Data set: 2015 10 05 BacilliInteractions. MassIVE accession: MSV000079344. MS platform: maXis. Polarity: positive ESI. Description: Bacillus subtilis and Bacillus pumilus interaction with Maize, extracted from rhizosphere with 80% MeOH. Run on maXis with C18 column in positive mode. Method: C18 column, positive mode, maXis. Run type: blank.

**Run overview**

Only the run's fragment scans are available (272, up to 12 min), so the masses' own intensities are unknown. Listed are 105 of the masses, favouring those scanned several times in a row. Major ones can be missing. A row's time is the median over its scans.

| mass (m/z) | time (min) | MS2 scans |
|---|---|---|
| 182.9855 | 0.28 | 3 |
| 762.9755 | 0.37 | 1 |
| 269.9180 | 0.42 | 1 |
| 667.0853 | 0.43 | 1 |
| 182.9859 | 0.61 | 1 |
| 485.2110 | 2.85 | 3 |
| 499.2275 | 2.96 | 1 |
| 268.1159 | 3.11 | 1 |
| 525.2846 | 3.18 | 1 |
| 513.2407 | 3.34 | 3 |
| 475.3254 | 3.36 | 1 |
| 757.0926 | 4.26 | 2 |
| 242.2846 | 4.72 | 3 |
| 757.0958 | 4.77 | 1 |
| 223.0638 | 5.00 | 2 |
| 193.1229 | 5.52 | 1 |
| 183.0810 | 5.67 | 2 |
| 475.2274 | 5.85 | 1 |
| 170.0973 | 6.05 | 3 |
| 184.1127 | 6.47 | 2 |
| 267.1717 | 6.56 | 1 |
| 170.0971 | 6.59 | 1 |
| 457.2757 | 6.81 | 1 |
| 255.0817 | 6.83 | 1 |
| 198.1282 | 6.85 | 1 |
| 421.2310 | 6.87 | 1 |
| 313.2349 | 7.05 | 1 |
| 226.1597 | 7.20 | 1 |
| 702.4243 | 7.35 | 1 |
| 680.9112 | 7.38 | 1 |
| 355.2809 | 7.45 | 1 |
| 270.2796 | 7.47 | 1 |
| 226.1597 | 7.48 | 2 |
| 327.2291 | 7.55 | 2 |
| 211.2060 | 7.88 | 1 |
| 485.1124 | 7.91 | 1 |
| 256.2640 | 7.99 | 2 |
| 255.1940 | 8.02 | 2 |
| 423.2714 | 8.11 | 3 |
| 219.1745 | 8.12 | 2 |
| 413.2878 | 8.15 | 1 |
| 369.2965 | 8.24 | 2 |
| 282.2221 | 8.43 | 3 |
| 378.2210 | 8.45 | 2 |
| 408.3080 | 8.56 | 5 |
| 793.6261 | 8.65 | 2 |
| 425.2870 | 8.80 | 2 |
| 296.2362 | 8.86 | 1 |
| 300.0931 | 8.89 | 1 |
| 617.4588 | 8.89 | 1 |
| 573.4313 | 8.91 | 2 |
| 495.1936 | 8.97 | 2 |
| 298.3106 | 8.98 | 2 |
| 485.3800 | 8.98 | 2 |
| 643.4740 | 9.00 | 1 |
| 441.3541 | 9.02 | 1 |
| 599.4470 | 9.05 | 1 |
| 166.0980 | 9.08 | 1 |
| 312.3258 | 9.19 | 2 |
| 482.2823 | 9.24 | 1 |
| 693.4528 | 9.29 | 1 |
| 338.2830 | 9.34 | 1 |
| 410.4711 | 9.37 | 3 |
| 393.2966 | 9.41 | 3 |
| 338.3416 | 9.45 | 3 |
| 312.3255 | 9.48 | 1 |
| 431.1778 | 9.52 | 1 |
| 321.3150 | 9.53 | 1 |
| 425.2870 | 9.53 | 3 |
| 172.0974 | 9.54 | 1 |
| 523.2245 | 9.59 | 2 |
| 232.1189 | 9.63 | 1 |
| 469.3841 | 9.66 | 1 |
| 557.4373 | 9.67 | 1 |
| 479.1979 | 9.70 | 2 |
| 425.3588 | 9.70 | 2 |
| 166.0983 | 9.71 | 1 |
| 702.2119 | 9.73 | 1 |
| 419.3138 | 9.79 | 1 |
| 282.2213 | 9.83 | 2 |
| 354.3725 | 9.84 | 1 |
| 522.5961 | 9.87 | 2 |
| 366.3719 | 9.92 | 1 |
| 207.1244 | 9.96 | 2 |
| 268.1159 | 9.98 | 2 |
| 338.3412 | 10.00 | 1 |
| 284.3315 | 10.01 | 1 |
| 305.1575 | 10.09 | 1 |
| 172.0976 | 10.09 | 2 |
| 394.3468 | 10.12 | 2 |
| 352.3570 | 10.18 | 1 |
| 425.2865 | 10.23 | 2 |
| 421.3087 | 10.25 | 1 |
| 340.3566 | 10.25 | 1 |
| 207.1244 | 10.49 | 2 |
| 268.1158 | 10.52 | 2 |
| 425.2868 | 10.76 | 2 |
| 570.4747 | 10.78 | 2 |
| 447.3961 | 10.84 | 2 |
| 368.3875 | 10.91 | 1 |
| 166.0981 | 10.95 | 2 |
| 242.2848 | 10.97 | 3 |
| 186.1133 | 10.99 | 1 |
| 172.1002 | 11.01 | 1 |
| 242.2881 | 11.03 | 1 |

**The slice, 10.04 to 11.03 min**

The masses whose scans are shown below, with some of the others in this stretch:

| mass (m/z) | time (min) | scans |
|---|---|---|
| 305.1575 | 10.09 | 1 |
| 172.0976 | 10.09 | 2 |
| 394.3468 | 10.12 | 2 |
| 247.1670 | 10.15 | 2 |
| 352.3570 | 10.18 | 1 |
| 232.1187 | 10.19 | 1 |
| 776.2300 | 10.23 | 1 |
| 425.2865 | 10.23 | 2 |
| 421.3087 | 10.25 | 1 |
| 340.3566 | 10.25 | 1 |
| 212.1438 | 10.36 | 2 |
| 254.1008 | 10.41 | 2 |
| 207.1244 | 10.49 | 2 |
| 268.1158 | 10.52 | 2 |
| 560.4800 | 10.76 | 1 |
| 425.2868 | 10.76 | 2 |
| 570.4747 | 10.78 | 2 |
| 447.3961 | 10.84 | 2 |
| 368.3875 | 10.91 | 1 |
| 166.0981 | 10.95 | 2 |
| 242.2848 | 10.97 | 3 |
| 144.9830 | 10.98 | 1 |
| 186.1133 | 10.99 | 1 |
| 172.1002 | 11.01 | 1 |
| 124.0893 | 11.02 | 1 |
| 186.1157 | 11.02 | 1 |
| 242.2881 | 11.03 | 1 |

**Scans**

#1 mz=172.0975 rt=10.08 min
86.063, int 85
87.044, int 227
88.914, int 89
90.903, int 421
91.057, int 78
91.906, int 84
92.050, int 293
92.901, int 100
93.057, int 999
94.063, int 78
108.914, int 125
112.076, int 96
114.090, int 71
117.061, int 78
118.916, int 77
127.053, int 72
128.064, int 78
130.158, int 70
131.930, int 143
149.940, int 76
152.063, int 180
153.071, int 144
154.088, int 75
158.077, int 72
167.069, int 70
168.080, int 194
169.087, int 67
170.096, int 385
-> Likely formula C8H13NO3 ([M+H]+, ion C8H14NO3+).

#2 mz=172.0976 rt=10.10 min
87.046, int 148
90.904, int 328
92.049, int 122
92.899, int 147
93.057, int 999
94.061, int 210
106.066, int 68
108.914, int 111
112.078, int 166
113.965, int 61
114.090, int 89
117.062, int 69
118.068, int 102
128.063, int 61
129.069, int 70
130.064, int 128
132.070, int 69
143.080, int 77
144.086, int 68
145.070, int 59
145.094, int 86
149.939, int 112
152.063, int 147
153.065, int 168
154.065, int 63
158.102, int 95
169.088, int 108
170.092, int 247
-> Ion formula probably C8H14NO3+. Much of the strong signal is not assigned to this ion.

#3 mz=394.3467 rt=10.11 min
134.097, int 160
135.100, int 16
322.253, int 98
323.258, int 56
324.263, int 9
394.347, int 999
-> [M+H]+ of C28H43N, probably DODPA, CC(C)(C)CC(C)(C)c1ccc(Nc2ccc(C(C)(C)CC(C)(C)C)cc2)cc1. Likely class: Benzene and substituted derivatives.
Ranked candidates for C28H43N [M+H]+:
  DODPA, CC(C)(C)CC(C)(C)c1ccc(Nc2ccc(C(C)(C)CC(C)(C)C)cc2)cc1 0.71
  CCCCCC(C)(C)c1ccc(Nc2ccc(C(C)(C)CCCCC)cc2)cc1 0.12
  CCC(C)(C)C(C)(C)c1ccc(Nc2ccc(C(C)(C)C(C)(C)CC)cc2)cc1 0.04
  other 0.13
Peaks:
  134.097 C9H12N+
  322.253 C23H32N+ loss of C5H12
  394.347 precursor

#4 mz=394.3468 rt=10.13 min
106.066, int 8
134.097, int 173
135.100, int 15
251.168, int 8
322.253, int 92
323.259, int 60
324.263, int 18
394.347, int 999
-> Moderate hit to DODPA, c1(C(C)(C)CC(C)(C)C)ccc(Nc2ccc(C(C)(C)CC(C)(C)C)cc2)cc1; C28H43N as [M+H]+. The formula is firmer than the structure.
Peaks:
  134.097 C9H12N+
  322.253 C23H32N+ loss of C5H12
  394.347 precursor

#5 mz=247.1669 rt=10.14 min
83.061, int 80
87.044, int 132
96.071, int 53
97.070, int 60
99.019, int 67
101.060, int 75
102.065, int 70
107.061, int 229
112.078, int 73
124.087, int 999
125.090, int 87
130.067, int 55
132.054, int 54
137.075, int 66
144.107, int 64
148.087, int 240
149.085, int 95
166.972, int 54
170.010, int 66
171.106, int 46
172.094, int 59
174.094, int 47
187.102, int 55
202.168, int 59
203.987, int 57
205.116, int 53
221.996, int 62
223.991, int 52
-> Ion formula probably C16H23O2+. A better scan would help confirm this.
Peaks:
  87.044 C4H7O2+
  101.060 C5H9O2+

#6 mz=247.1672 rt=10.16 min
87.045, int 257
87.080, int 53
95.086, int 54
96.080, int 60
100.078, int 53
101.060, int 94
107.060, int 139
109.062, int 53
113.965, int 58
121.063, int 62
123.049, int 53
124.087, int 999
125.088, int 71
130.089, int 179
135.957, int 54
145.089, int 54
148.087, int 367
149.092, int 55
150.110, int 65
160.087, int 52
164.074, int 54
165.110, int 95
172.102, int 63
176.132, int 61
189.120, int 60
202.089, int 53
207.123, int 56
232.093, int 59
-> Ion formula probably C16H23O2+. A better scan would help confirm this.
Peaks:
  87.045 C4H7O2+
  87.080 C5H11O+
  95.086 C7H11+
  101.060 C5H9O2+

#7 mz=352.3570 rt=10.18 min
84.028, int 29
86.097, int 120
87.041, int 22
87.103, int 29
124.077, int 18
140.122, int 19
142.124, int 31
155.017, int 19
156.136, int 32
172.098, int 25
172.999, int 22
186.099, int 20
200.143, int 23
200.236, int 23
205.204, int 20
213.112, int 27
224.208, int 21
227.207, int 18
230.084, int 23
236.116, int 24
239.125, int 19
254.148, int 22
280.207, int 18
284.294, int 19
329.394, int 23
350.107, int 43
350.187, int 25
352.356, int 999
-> Neutral losses: C5H8 to 284.294. Low-mass fragments fit 86.097 C5H12N+. No confident formula. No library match.

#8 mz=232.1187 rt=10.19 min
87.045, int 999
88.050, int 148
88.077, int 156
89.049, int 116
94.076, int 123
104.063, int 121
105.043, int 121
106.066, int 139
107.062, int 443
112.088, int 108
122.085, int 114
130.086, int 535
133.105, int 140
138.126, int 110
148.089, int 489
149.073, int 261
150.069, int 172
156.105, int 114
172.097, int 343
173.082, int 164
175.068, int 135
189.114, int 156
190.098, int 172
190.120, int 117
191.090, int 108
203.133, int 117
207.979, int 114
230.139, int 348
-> Neutral losses: HNCO to 189.114, C2H4O2 to 172.097. Low-mass fragments fit 88.077 C4H10NO+, 87.045 C4H7O2+. Candidate ion formulas, none certain: C10H18NO5+ 0.17. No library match.

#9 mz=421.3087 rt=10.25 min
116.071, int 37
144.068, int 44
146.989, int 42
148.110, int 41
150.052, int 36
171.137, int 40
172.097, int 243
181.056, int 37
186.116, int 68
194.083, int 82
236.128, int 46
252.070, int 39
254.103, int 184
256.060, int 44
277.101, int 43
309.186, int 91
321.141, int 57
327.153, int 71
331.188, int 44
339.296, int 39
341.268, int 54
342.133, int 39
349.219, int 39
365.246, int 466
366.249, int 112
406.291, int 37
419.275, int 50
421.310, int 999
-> Neutral losses: C4H8 to 365.246. Low-mass fragments fit 116.071 C5H10NO2+. No confident formula. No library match.

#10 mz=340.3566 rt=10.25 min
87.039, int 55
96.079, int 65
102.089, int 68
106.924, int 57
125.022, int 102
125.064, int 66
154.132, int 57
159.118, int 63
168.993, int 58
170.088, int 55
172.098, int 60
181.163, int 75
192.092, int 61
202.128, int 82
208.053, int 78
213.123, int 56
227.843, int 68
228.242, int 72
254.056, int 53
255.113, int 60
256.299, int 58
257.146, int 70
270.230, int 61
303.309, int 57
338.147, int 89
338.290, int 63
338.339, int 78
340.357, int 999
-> Ion formula probably C22H46NO+. A better scan would help confirm this.

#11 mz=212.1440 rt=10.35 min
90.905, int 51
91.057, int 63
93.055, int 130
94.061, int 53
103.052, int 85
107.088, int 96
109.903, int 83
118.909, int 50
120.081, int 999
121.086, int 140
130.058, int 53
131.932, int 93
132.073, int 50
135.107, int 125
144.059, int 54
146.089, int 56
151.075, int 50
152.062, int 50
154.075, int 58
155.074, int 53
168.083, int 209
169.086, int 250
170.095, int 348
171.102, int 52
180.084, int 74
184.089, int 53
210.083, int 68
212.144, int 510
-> Likely formula C15H17N ([M+H]+, ion C15H18N+).

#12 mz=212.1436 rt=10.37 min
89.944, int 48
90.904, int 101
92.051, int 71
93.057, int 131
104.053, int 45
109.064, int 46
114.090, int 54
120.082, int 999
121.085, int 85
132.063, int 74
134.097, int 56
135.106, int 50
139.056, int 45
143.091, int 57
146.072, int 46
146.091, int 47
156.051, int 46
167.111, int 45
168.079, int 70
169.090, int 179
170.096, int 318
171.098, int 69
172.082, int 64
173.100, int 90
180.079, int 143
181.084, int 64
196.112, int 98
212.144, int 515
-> Likely formula C15H17N ([M+H]+, ion C15H18N+). Likely class: Benzene and substituted derivatives.
Ranked candidates for C15H17N [M+H]+:
  N-phenyl-4-propan-2-ylaniline, CC(C)c1ccc(Nc2ccccc2)cc1 0.20
  2-(4-phenylbutyl)pyridine, c1ccc(CCCCc2ccccn2)cc1 0.15
  other 0.65
Peaks:
  120.082 C8H10N+ loss of C7H8
  134.097 C9H12N+ loss of C6H6
  139.056 C11H7+ loss of C4H11N
  170.096 C12H12N+ loss of C3H6
  196.112 C14H14N+ loss of CH4
  212.144 precursor

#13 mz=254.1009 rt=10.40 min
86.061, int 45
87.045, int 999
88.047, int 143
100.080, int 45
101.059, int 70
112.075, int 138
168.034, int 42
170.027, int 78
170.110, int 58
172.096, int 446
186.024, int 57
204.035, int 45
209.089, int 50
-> Low-mass fragments fit 87.045 C4H7O2+. Candidate ion formulas, none certain: C12H16NO5+ 0.40. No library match.

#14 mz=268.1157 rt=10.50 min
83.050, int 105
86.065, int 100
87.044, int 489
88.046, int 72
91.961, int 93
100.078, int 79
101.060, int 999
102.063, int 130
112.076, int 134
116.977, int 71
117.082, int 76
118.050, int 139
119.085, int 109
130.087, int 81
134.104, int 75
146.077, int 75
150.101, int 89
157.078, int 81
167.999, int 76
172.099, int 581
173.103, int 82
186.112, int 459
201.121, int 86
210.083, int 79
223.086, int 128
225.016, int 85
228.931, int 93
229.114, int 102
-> Low-mass fragments fit 118.050 C4H8NO3+, 87.044 C4H7O2+, 83.050 C5H7O+. No confident formula. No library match.

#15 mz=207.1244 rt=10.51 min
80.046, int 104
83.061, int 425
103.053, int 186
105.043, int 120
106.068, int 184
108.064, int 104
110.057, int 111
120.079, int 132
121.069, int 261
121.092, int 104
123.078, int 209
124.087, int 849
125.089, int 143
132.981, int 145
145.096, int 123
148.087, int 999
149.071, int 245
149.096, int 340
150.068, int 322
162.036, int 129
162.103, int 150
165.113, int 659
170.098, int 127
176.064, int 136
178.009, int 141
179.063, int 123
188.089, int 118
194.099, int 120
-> Ion formula probably C10H15N4O+. A better scan would help confirm this.
Peaks:
  83.061 C4H7N2+
  103.053 C8H7+
  124.087 C6H10N3+ loss of C4H5NO
  148.087 C8H10N3+ loss of C2H5NO
  149.071 C8H9N2O+ loss of C2H6N2
  150.068 C7H8N3O+ loss of C3H7N
  162.103 C9H12N3+ loss of CH3NO
  165.113 C8H13N4+ loss of C2H2O

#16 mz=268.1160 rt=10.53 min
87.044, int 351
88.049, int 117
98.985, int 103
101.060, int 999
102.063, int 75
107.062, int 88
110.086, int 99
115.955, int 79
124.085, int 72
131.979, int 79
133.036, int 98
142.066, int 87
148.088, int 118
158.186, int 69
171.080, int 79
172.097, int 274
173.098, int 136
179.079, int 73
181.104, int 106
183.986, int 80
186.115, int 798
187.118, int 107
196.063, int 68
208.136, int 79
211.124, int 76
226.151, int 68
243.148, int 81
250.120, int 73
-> Low-mass fragments fit 142.066 C10H8N+, 87.044 C4H7O2+. No confident formula. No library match.

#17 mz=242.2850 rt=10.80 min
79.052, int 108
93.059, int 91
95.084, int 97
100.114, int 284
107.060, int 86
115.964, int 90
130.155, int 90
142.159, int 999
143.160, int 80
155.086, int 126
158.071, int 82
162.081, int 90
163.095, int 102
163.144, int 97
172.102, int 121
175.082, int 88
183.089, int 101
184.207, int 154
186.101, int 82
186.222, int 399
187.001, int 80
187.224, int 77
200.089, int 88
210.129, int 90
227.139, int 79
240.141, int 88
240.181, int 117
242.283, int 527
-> Composition C16H36N+; not identified further. Likely class: Organonitrogen compounds.
Peaks:
  142.159 C9H20N+
  184.207 C12H26N+ loss of C4H10
  186.222 C12H28N+ loss of C4H8
  242.283 precursor

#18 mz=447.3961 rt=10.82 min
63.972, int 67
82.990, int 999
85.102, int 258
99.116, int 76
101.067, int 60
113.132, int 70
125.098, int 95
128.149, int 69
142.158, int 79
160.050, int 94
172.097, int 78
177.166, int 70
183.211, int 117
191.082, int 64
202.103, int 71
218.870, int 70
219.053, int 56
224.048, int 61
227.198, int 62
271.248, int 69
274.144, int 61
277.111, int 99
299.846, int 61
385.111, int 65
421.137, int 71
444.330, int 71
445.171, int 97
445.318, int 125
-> Ion formula probably C26H56O3P+.
Ranked candidates for C26H55O3P [M+H]+:
  ditridecyl hydrogen phosphite, CCCCCCCCCCCCCOP(O)OCCCCCCCCCCCCC 0.21
  didodecyl ethyl phosphite, CCCCCCCCCCCCOP(OCC)OCCCCCCCCCCCC 0.11
  didecyl hexyl phosphite, CCCCCCCCCCOP(OCCCCCC)OCCCCCCCCCC 0.04
  other 0.64
Peaks:
  82.990 H4O3P+
  85.102 C6H13+
  99.116 C7H15+
  113.132 C8H17+
  183.211 C13H27+

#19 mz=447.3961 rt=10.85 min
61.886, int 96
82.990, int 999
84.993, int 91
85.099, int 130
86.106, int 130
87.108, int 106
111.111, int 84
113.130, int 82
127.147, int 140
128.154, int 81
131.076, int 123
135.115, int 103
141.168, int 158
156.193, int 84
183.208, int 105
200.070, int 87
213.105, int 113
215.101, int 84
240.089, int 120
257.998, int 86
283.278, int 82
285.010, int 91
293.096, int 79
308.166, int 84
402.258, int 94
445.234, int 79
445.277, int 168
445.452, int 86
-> Ion formula probably C26H56O3P+.

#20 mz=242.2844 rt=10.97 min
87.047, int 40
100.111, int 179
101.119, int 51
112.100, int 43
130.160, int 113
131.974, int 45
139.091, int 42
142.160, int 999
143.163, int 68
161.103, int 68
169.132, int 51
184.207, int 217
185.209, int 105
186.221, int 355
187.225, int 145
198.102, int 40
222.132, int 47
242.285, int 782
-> Tetrabutylammonium, CCCC[N+](CCCC)(CCCC)CCCC or a close isomer (C16H36N, [M]+). Likely class: Organonitrogen compounds.
Ranked candidates for C16H36N [M]+:
  Tetrabutylammonium, CCCC[N+](CCCC)(CCCC)CCCC 0.46
  other 0.54
Peaks:
  100.111 C6H14N+
  130.160 C8H20N+
  142.160 C9H20N+
  184.207 C12H26N+ loss of C4H10
  186.221 C12H28N+ loss of C4H8
  242.285 precursor

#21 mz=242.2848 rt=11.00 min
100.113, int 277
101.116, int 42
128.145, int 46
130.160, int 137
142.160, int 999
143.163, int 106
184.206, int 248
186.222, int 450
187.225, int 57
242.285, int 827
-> Tetrabutylammonium, CCCC[N+](CCCC)(CCCC)CCCC or a close isomer (C16H36N, [M]+). Likely class: Organonitrogen compounds.
Ranked candidates for C16H36N [M]+:
  Tetrabutylammonium, CCCC[N+](CCCC)(CCCC)CCCC 0.48
  other 0.52
Peaks:
  100.113 C6H14N+
  128.145 C8H18N+
  130.160 C8H20N+
  142.160 C9H20N+
  184.206 C12H26N+ loss of C4H10
  186.222 C12H28N+ loss of C4H8
  242.285 precursor

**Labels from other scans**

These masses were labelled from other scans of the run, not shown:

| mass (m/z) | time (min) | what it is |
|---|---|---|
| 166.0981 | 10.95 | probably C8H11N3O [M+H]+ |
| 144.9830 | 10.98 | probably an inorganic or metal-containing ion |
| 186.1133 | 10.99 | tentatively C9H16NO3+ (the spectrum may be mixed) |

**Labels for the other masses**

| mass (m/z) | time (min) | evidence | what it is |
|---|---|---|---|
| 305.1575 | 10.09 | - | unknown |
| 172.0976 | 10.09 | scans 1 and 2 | probably C8H13NO3 [M+H]+ |
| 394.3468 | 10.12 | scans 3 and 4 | likely DODPA, C28H43N [M+H]+, usually a lab contaminant |
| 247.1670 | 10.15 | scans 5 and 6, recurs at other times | tentatively C16H23O2+ (perhaps background, or a peak's tail) |
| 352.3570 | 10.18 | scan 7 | unknown |
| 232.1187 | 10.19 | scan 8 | unknown |
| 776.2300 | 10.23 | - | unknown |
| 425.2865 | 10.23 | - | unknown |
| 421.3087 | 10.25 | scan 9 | unknown |
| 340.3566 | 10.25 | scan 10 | tentatively C22H46NO+ |
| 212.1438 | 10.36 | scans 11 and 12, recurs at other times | probably C15H17N [M+H]+ (perhaps background, or a peak's tail) |
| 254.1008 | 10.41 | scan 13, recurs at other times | unknown (perhaps background, or a peak's tail) |
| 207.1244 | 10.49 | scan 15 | tentatively C10H15N4O+ |
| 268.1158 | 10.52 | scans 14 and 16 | unknown |
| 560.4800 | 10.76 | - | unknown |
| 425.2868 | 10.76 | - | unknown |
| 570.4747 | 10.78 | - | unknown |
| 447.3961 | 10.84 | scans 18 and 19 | tentatively C26H56O3P+ |
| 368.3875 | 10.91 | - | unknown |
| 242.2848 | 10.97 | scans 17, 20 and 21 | Tetrabutylammonium or an isomer, C16H36N [M]+, usually a lab contaminant |
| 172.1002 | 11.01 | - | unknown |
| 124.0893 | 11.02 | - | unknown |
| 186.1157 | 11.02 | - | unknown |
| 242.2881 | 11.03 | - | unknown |